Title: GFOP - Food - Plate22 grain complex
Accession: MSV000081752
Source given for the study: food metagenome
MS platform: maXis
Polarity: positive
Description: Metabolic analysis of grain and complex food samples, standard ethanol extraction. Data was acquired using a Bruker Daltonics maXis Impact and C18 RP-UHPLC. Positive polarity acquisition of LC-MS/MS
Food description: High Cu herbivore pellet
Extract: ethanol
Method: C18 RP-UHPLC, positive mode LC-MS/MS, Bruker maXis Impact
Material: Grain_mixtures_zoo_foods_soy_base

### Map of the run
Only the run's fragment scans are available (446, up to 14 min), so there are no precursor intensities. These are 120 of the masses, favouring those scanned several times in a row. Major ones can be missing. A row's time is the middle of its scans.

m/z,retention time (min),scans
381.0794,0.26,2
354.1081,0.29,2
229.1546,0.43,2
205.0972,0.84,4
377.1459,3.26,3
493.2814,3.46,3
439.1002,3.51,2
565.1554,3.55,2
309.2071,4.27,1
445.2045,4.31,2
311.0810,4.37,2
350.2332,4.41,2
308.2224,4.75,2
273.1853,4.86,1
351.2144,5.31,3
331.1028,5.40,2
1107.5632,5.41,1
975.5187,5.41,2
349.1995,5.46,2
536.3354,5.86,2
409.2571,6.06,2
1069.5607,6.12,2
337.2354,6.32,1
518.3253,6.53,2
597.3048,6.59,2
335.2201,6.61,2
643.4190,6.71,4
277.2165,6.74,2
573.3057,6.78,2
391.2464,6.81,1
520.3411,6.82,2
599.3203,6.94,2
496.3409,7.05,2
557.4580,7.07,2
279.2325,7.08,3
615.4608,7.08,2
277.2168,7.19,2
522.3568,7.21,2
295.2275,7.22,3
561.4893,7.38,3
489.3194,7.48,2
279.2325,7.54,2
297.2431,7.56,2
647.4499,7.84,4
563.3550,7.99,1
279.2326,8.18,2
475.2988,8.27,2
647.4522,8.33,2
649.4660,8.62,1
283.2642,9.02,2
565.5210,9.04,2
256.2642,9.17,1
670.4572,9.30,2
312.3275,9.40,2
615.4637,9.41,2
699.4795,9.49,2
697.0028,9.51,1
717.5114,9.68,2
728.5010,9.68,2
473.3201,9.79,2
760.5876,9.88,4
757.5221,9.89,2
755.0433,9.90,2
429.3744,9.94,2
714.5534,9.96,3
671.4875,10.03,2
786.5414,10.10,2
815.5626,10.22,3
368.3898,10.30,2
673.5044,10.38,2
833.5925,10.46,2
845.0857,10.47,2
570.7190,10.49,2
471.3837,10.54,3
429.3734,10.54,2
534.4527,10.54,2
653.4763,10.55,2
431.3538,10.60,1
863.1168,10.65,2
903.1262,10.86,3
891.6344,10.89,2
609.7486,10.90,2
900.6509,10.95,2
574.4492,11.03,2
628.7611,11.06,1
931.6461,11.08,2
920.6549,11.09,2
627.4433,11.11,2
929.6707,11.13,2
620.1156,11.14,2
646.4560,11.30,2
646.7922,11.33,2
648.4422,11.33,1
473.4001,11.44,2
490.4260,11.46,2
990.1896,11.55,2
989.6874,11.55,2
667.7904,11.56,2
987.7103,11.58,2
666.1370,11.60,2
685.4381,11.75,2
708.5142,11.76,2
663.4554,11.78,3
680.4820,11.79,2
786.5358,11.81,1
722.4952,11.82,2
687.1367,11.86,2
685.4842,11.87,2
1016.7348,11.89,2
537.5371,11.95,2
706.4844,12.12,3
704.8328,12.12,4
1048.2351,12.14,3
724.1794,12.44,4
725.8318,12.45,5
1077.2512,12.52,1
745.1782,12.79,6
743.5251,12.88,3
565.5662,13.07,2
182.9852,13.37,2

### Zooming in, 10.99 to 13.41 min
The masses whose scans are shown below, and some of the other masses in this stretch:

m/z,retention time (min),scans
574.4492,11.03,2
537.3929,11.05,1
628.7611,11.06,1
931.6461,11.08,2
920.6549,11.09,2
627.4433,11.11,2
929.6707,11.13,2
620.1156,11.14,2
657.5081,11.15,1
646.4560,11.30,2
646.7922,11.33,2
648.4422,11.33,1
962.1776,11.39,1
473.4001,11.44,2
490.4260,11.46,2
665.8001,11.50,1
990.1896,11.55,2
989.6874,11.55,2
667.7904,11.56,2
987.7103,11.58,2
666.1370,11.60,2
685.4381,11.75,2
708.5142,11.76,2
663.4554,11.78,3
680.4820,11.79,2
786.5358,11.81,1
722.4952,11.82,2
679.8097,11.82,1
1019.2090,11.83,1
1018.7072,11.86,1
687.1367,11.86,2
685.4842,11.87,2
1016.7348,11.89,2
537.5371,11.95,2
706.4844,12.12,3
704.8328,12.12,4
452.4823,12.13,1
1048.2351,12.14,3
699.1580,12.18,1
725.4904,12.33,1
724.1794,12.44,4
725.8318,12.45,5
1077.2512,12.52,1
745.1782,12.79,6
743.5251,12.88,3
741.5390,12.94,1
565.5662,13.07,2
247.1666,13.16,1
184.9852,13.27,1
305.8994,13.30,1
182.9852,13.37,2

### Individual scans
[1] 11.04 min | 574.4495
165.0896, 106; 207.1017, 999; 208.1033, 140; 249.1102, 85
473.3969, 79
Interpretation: C35H60NO5+; most likely C35H56O5 as [M+NH4]+. No structure assigned. A better scan would help confirm this.
Peak formulas, by exact mass:
207.1017 = C12H15O3+
473.3969 = C31H53O3+

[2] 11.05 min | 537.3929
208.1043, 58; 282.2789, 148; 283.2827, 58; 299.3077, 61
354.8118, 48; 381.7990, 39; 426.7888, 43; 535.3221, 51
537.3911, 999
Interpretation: Ion formula C33H54NaO4+; adduct and structure open. This ion alone may not settle the call.

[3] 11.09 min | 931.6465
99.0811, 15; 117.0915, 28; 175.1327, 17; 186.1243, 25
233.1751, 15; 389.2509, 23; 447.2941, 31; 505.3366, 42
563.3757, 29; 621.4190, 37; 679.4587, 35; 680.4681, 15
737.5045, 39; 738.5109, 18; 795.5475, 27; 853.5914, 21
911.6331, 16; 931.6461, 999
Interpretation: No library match. No confident formula. Low-mass fragments fit 117.0915 C6H13O2+, 99.0811 C6H11O+.

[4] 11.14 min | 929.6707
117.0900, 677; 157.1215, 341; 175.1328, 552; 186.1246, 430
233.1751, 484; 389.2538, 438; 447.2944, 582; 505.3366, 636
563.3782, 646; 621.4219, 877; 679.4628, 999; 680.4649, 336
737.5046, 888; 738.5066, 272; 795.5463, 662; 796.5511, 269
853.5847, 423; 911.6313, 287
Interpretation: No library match. No confident formula.

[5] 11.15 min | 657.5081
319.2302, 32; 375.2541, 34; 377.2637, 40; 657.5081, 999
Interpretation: Ion formula probably C39H70NaO6+. A better scan would help confirm this.

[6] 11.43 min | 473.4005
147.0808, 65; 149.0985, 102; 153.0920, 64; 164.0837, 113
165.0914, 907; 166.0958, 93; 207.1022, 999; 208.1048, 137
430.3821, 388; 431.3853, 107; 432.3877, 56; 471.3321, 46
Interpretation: Level 3: C31H52O3 | [M+H]+ | alpha-TOCHOPHERYL ACETATE or isomer | CC(CCCC(C)C)CCCC(C)CCCC1(C)CCc2c(C)c(OC(C)=O)c(C)c(C)c2O1 Chain isomers are possible. Compound class: Lipids and lipid-like molecules > Prenol lipids.
Peak formulas, by exact mass:
147.0808 = C10H11O+
153.0920 = C9H13O2+
165.0914 = C10H13O2+
207.1022 = C12H15O3+

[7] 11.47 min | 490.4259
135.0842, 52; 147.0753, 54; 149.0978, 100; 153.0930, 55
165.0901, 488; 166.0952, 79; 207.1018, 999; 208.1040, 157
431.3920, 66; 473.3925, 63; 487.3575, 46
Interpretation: Elutes with scan 6, and the two masses fit one molecule, C31H52O3, as [M+H]+ there and [M+NH4]+ here. [M+NH4]+ of C31H52O3; a weak lead is alpha-TOCHOPHERYL ACETATE, CC(=O)Oc1c(C)c(C)c2c(c1C)CCC(C)(CCCC(C)CCCC(C)CCCC(C)C)O2 or something close to it. This ion alone may not settle the call.
Peak formulas, by exact mass:
165.0901 = C10H13O2+
207.1018 = C12H15O3+

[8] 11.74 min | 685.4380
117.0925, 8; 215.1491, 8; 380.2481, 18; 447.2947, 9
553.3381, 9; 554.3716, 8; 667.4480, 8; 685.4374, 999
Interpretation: Ion formula probably C37H67O7P2+. A better scan would help confirm this.
Peak formulas, by exact mass:
380.2481 = C22H37O3P+•
685.4374 = C37H67O7P2+ precursor

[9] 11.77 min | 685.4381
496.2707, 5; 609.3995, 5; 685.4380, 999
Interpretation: Ion formula probably C42H63NaO4P+. This ion alone may not settle the call.

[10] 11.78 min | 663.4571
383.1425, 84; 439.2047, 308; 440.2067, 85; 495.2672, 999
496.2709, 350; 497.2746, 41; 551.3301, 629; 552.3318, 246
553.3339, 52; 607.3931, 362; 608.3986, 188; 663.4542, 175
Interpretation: C42H63O4P, seen as [M+H]+. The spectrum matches Tris(2,4-di-tert-butylphenyl)phosphate, CC(C)(C)c1ccc(OP(=O)(Oc2ccc(C(C)(C)C)cc2C(C)(C)C)Oc2ccc(C(C)(C)C)cc2C(C)(C)C)c(C(C)(C)C)c1 (MSI level 2). (Organic acids and derivatives > Organic phosphoric acids and derivatives).
Peak formulas, by exact mass:
383.1425 = C22H24O4P+
439.2047 = C26H32O4P+
495.2672 = C30H40O4P+
551.3301 = C34H48O4P+
607.3931 = C38H56O4P+ (C4H8 lost)
608.3986 = C38H57O4P+•
663.4542 = C42H64O4P+ precursor

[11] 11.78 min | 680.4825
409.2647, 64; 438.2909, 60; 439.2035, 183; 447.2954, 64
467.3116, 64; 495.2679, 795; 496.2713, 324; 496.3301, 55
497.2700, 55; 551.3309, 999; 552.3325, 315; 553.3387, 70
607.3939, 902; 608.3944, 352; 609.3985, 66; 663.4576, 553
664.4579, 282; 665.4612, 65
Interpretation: Appears at about the same time as scan 10, and together they fit one molecule, C42H63O4P, as [M+H]+ there and [M+NH4]+ here. Likely Tris(2,4-di-tert-butylphenyl)phosphate, CC(C)(C)c1ccc(OP(=O)(Oc2ccc(C(C)(C)C)cc2C(C)(C)C)Oc2ccc(C(C)(C)C)cc2C(C)(C)C)c(C(C)(C)C)c1 (C42H63O4P, [M+NH4]+). Likely class: Organic phosphoric acids and derivatives.
Candidates for C42H63O4P [M+NH4]+, with the chance of each:
Tris(2,4-di-tert-butylphenyl)phosphate, CC(C)(C)c1ccc(OP(=O)(Oc2ccc(C(C)(C)C)cc2C(C)(C)C)Oc2ccc(C(C)(C)C)cc2C(C)(C)C)c(C(C)(C)C)c1: 79%
something else: 21%
Peak formulas, by exact mass:
439.2035 = C26H32O4P+
495.2679 = C30H40O4P+
551.3309 = C34H48O4P+
607.3939 = C38H56O4P+ (C4H11N lost)
663.4576 = C42H64O4P+ (NH3 lost)
664.4579 = C42H65O4P+•

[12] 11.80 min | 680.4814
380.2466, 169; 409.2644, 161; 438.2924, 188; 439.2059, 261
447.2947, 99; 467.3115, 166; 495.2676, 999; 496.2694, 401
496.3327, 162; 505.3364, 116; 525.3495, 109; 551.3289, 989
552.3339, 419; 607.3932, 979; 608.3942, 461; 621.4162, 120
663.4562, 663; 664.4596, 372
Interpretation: Elutes with scan 10, and the two masses fit one molecule, C42H63O4P, as [M+H]+ there and [M+NH4]+ here. Likely Tris(2,4-di-tert-butylphenyl)phosphate, CC(C)(C)c1ccc(OP(=O)(Oc2ccc(C(C)(C)C)cc2C(C)(C)C)Oc2ccc(C(C)(C)C)cc2C(C)(C)C)c(C(C)(C)C)c1 (C42H63O4P, [M+NH4]+). Likely class: Organic phosphoric acids and derivatives.
Candidates for C42H63O4P [M+NH4]+, with the chance of each:
Tris(2,4-di-tert-butylphenyl)phosphate, CC(C)(C)c1ccc(OP(=O)(Oc2ccc(C(C)(C)C)cc2C(C)(C)C)Oc2ccc(C(C)(C)C)cc2C(C)(C)C)c(C(C)(C)C)c1: 77%
something else: 23%
Peak formulas, by exact mass:
380.2466 = C22H37O3P+•
439.2059 = C26H32O4P+
495.2676 = C30H40O4P+
525.3495 = C33H50O3P+
551.3289 = C34H48O4P+
607.3932 = C38H56O4P+ (C4H11N lost)
663.4562 = C42H64O4P+ (NH3 lost)
664.4596 = C42H65O4P+•

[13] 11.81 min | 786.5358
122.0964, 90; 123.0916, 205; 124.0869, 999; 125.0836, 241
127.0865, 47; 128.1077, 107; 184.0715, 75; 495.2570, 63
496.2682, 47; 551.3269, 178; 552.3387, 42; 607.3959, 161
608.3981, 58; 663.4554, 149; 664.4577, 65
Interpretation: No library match. No confident formula. Low-mass fragments fit 128.1077 C7H14NO+, 123.0916 C7H11N2+, 122.0964 C8H12N+.

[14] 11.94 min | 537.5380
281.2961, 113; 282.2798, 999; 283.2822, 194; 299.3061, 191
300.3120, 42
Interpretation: [M+H]+ of C34H68N2O2; a weak lead is N-[2-(hexadecanoylamino)ethyl]hexadecanamide, CCCCCCCCCCCCCCCC(=O)NCCNC(=O)CCCCCCCCCCCCCCC or something close to it. Likely class: Fatty Acyls.
Peak formulas, by exact mass:
281.2961 = C18H37N2+
282.2798 = C18H36NO+
299.3061 = C18H39N2O+

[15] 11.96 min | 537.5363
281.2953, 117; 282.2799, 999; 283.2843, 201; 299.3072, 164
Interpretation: [M+H]+ of C34H68N2O2; a weak lead is N-[2-(hexadecanoylamino)ethyl]hexadecanamide, CCCCCCCCCCCCCCCC(=O)NCCNC(=O)CCCCCCCCCCCCCCC or something close to it. Likely class: Fatty Acyls.
Peak formulas, by exact mass:
281.2953 = C18H37N2+
282.2799 = C18H36NO+
299.3072 = C18H39N2O+

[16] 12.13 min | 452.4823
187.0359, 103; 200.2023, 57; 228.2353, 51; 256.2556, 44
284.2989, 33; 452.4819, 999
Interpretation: Ion formula probably C30H62NO+.

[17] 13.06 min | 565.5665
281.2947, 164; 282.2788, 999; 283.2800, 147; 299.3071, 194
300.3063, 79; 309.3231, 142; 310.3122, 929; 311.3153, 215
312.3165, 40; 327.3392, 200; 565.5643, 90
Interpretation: [M+H]+ of C36H72N2O2; probably N-[2-(hexadecanoylamino)ethyl]octadecanamide, CCCCCCCCCCCCCCCCCC(=O)NCCNC(=O)CCCCCCCCCCCCCCC or a near isomer. Likely class: Fatty Acyls.
Peak formulas, by exact mass:
281.2947 = C18H37N2+
282.2788 = C18H36NO+
299.3071 = C18H39N2O+
310.3122 = C20H40NO+
327.3392 = C20H43N2O+
565.5643 = C36H73N2O2+ precursor

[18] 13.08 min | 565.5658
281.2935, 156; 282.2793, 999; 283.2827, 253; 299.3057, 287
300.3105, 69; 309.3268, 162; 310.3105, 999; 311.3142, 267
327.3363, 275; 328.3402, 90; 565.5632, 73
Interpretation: [M+H]+ of C36H72N2O2; probably N-[2-(hexadecanoylamino)ethyl]octadecanamide, CCCCCCCCCCCCCCCCCC(=O)NCCNC(=O)CCCCCCCCCCCCCCC or a near isomer. Likely class: Fatty Acyls.
Peak formulas, by exact mass:
281.2935 = C18H37N2+
282.2793 = C18H36NO+
299.3057 = C18H39N2O+
309.3268 = C20H41N2+
310.3105 = C20H40NO+
327.3363 = C20H43N2O+
565.5632 = C36H73N2O2+ precursor

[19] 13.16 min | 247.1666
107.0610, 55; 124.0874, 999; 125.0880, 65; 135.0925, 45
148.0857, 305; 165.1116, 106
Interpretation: Ion formula probably C12H19N6+.
Peak formulas, by exact mass:
107.0610 = C6H7N2+
124.0874 = C6H10N3+
135.0925 = C8H11N2+

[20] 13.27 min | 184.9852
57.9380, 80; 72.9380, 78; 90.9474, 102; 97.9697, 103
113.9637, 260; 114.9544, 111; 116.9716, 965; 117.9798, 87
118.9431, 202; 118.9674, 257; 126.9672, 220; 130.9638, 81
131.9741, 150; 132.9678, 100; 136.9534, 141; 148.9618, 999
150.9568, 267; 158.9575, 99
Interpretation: Likely inorganic or metal-containing ion.

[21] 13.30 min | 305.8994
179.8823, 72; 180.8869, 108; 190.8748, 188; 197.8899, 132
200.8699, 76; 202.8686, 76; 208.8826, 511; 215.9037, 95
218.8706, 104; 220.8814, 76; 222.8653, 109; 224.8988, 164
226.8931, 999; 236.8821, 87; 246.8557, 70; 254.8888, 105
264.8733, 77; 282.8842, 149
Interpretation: Likely inorganic or metal-containing ion.

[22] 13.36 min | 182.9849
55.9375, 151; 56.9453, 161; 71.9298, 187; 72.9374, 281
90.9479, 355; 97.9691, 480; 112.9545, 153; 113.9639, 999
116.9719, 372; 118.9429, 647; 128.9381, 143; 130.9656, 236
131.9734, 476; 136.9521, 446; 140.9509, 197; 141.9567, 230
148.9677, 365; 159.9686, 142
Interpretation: Likely inorganic or metal-containing ion.

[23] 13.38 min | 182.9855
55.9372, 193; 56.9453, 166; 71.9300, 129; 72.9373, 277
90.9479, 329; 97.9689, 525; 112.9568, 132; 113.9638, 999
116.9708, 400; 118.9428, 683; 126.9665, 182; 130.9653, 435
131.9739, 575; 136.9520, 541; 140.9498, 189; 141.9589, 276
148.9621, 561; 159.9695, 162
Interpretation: Likely inorganic or metal-containing ion.

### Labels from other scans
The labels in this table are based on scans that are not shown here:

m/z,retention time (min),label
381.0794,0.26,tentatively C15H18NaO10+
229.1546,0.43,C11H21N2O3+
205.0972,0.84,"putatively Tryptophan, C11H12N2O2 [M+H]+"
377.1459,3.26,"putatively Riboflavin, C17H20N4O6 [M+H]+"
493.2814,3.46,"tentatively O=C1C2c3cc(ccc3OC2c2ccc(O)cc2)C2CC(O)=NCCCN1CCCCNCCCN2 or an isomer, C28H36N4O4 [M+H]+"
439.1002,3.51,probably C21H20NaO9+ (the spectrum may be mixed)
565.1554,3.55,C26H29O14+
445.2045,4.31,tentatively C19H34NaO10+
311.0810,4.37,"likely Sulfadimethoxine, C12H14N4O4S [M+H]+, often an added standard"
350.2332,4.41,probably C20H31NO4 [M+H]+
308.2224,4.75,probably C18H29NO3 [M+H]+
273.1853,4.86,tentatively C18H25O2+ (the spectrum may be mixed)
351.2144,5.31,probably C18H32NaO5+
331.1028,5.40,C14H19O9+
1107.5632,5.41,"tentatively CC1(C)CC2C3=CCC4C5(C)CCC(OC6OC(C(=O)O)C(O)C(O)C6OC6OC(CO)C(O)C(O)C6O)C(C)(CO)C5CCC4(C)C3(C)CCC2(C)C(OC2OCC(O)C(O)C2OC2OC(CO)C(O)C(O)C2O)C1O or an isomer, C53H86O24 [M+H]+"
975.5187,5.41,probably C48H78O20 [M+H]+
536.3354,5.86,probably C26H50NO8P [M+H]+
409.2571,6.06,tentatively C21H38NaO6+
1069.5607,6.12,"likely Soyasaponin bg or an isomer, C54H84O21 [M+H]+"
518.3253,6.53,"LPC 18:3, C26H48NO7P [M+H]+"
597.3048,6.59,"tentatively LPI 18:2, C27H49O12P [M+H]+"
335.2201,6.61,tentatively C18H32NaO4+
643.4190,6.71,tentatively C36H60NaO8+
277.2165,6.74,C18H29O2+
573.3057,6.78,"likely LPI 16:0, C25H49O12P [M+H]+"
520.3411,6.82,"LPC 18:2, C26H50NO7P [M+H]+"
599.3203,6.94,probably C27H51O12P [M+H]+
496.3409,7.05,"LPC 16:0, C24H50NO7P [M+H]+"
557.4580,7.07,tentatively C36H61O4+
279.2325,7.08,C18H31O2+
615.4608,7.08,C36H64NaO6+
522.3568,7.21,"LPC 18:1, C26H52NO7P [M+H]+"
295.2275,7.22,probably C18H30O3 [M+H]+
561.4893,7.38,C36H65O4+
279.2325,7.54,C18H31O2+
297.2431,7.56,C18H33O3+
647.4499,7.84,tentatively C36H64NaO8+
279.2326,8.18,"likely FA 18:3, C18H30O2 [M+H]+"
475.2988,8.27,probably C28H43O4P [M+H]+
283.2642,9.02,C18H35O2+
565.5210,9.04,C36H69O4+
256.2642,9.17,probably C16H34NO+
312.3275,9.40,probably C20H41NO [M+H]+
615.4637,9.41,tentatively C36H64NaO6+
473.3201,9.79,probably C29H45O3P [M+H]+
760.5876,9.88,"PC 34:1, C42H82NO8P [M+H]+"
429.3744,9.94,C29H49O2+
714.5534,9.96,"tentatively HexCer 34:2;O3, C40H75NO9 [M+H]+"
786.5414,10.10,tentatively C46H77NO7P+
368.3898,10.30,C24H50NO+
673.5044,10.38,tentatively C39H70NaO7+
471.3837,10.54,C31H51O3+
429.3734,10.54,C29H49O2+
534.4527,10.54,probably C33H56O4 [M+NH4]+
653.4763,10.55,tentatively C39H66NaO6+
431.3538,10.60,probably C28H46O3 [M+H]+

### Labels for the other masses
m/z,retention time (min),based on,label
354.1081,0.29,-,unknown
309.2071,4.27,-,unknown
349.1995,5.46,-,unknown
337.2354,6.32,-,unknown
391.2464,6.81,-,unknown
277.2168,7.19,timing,probably [M+H-H2O]+ of the molecule that gives 295.2275 (C18H30O3)
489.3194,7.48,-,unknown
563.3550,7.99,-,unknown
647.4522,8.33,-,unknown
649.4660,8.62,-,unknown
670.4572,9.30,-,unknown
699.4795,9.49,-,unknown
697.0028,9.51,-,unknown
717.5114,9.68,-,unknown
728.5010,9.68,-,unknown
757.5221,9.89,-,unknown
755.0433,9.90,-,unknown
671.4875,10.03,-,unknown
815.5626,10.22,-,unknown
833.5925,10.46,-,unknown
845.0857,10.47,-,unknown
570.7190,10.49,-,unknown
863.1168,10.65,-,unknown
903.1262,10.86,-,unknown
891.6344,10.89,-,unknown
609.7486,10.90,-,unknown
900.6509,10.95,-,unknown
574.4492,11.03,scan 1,probably C35H56O5 [M+NH4]+
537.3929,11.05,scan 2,probably C33H54NaO4+
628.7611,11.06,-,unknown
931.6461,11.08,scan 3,unknown
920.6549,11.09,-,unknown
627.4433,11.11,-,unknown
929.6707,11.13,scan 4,unknown
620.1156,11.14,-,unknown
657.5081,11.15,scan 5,tentatively C39H70NaO6+
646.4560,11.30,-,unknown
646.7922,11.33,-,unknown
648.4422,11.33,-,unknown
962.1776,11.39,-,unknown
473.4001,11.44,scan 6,"tentatively alpha-TOCHOPHERYL ACETATE or an isomer, C31H52O3 [M+H]+"
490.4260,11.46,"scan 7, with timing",probably [M+NH4]+ of the molecule that gives 473.4001 (tentatively alpha-TOCHOPHERYL ACETATE or an isomer)
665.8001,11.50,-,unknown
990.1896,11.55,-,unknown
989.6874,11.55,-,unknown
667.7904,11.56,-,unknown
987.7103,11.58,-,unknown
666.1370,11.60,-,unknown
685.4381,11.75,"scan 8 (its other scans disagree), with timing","tentatively C37H67O7P2+, though it may just be [M+Na]+ of the molecule that gives 663.4554 (putatively Tris(2,4-di-tert-butylphenyl)phosphate), usually a lab contaminant"
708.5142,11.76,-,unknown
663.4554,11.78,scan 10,"putatively Tris(2,4-di-tert-butylphenyl)phosphate, C42H63O4P [M+H]+, usually a lab contaminant"
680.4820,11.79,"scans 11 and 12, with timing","probably [M+NH4]+ of the molecule that gives 663.4554 (putatively Tris(2,4-di-tert-butylphenyl)phosphate), usually a lab contaminant"
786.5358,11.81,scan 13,unknown
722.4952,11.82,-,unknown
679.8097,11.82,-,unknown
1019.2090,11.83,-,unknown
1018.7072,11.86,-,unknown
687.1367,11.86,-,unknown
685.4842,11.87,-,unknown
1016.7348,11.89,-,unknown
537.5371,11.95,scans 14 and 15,"tentatively N-[2-(hexadecanoylamino)ethyl]hexadecanamide or an isomer, C34H68N2O2 [M+H]+, usually a lab contaminant"
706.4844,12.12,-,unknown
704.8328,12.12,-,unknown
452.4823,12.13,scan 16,tentatively C30H62NO+
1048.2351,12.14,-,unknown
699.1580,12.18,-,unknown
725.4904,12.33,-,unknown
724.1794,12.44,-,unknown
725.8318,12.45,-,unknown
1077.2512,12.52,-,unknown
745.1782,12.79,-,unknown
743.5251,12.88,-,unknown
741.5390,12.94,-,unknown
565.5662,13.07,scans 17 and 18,"likely N-[2-(hexadecanoylamino)ethyl]octadecanamide or an isomer, C36H72N2O2 [M+H]+, usually a lab contaminant"
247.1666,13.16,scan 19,tentatively C12H19N6+
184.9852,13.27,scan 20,probably an inorganic or metal-containing ion
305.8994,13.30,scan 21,probably an inorganic or metal-containing ion
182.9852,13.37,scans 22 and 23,probably an inorganic or metal-containing ion

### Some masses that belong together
- At 7.22 min, 2 masses probably come from one molecule, C18H30O3: 295.2275 [M+H]+ and 277.2168 [M+H-H2O]+.
- At 11.44 min, 2 masses probably come from one molecule, tentatively alpha-TOCHOPHERYL ACETATE or an isomer (C31H52O3): 473.4001 [M+H]+ and 490.4260 [M+NH4]+.
- At 11.78 min, 2 masses probably come from one molecule, putatively Tris(2,4-di-tert-butylphenyl)phosphate (C42H63O4P), usually a lab contaminant: 663.4554 [M+H]+ and 680.4820 [M+NH4]+.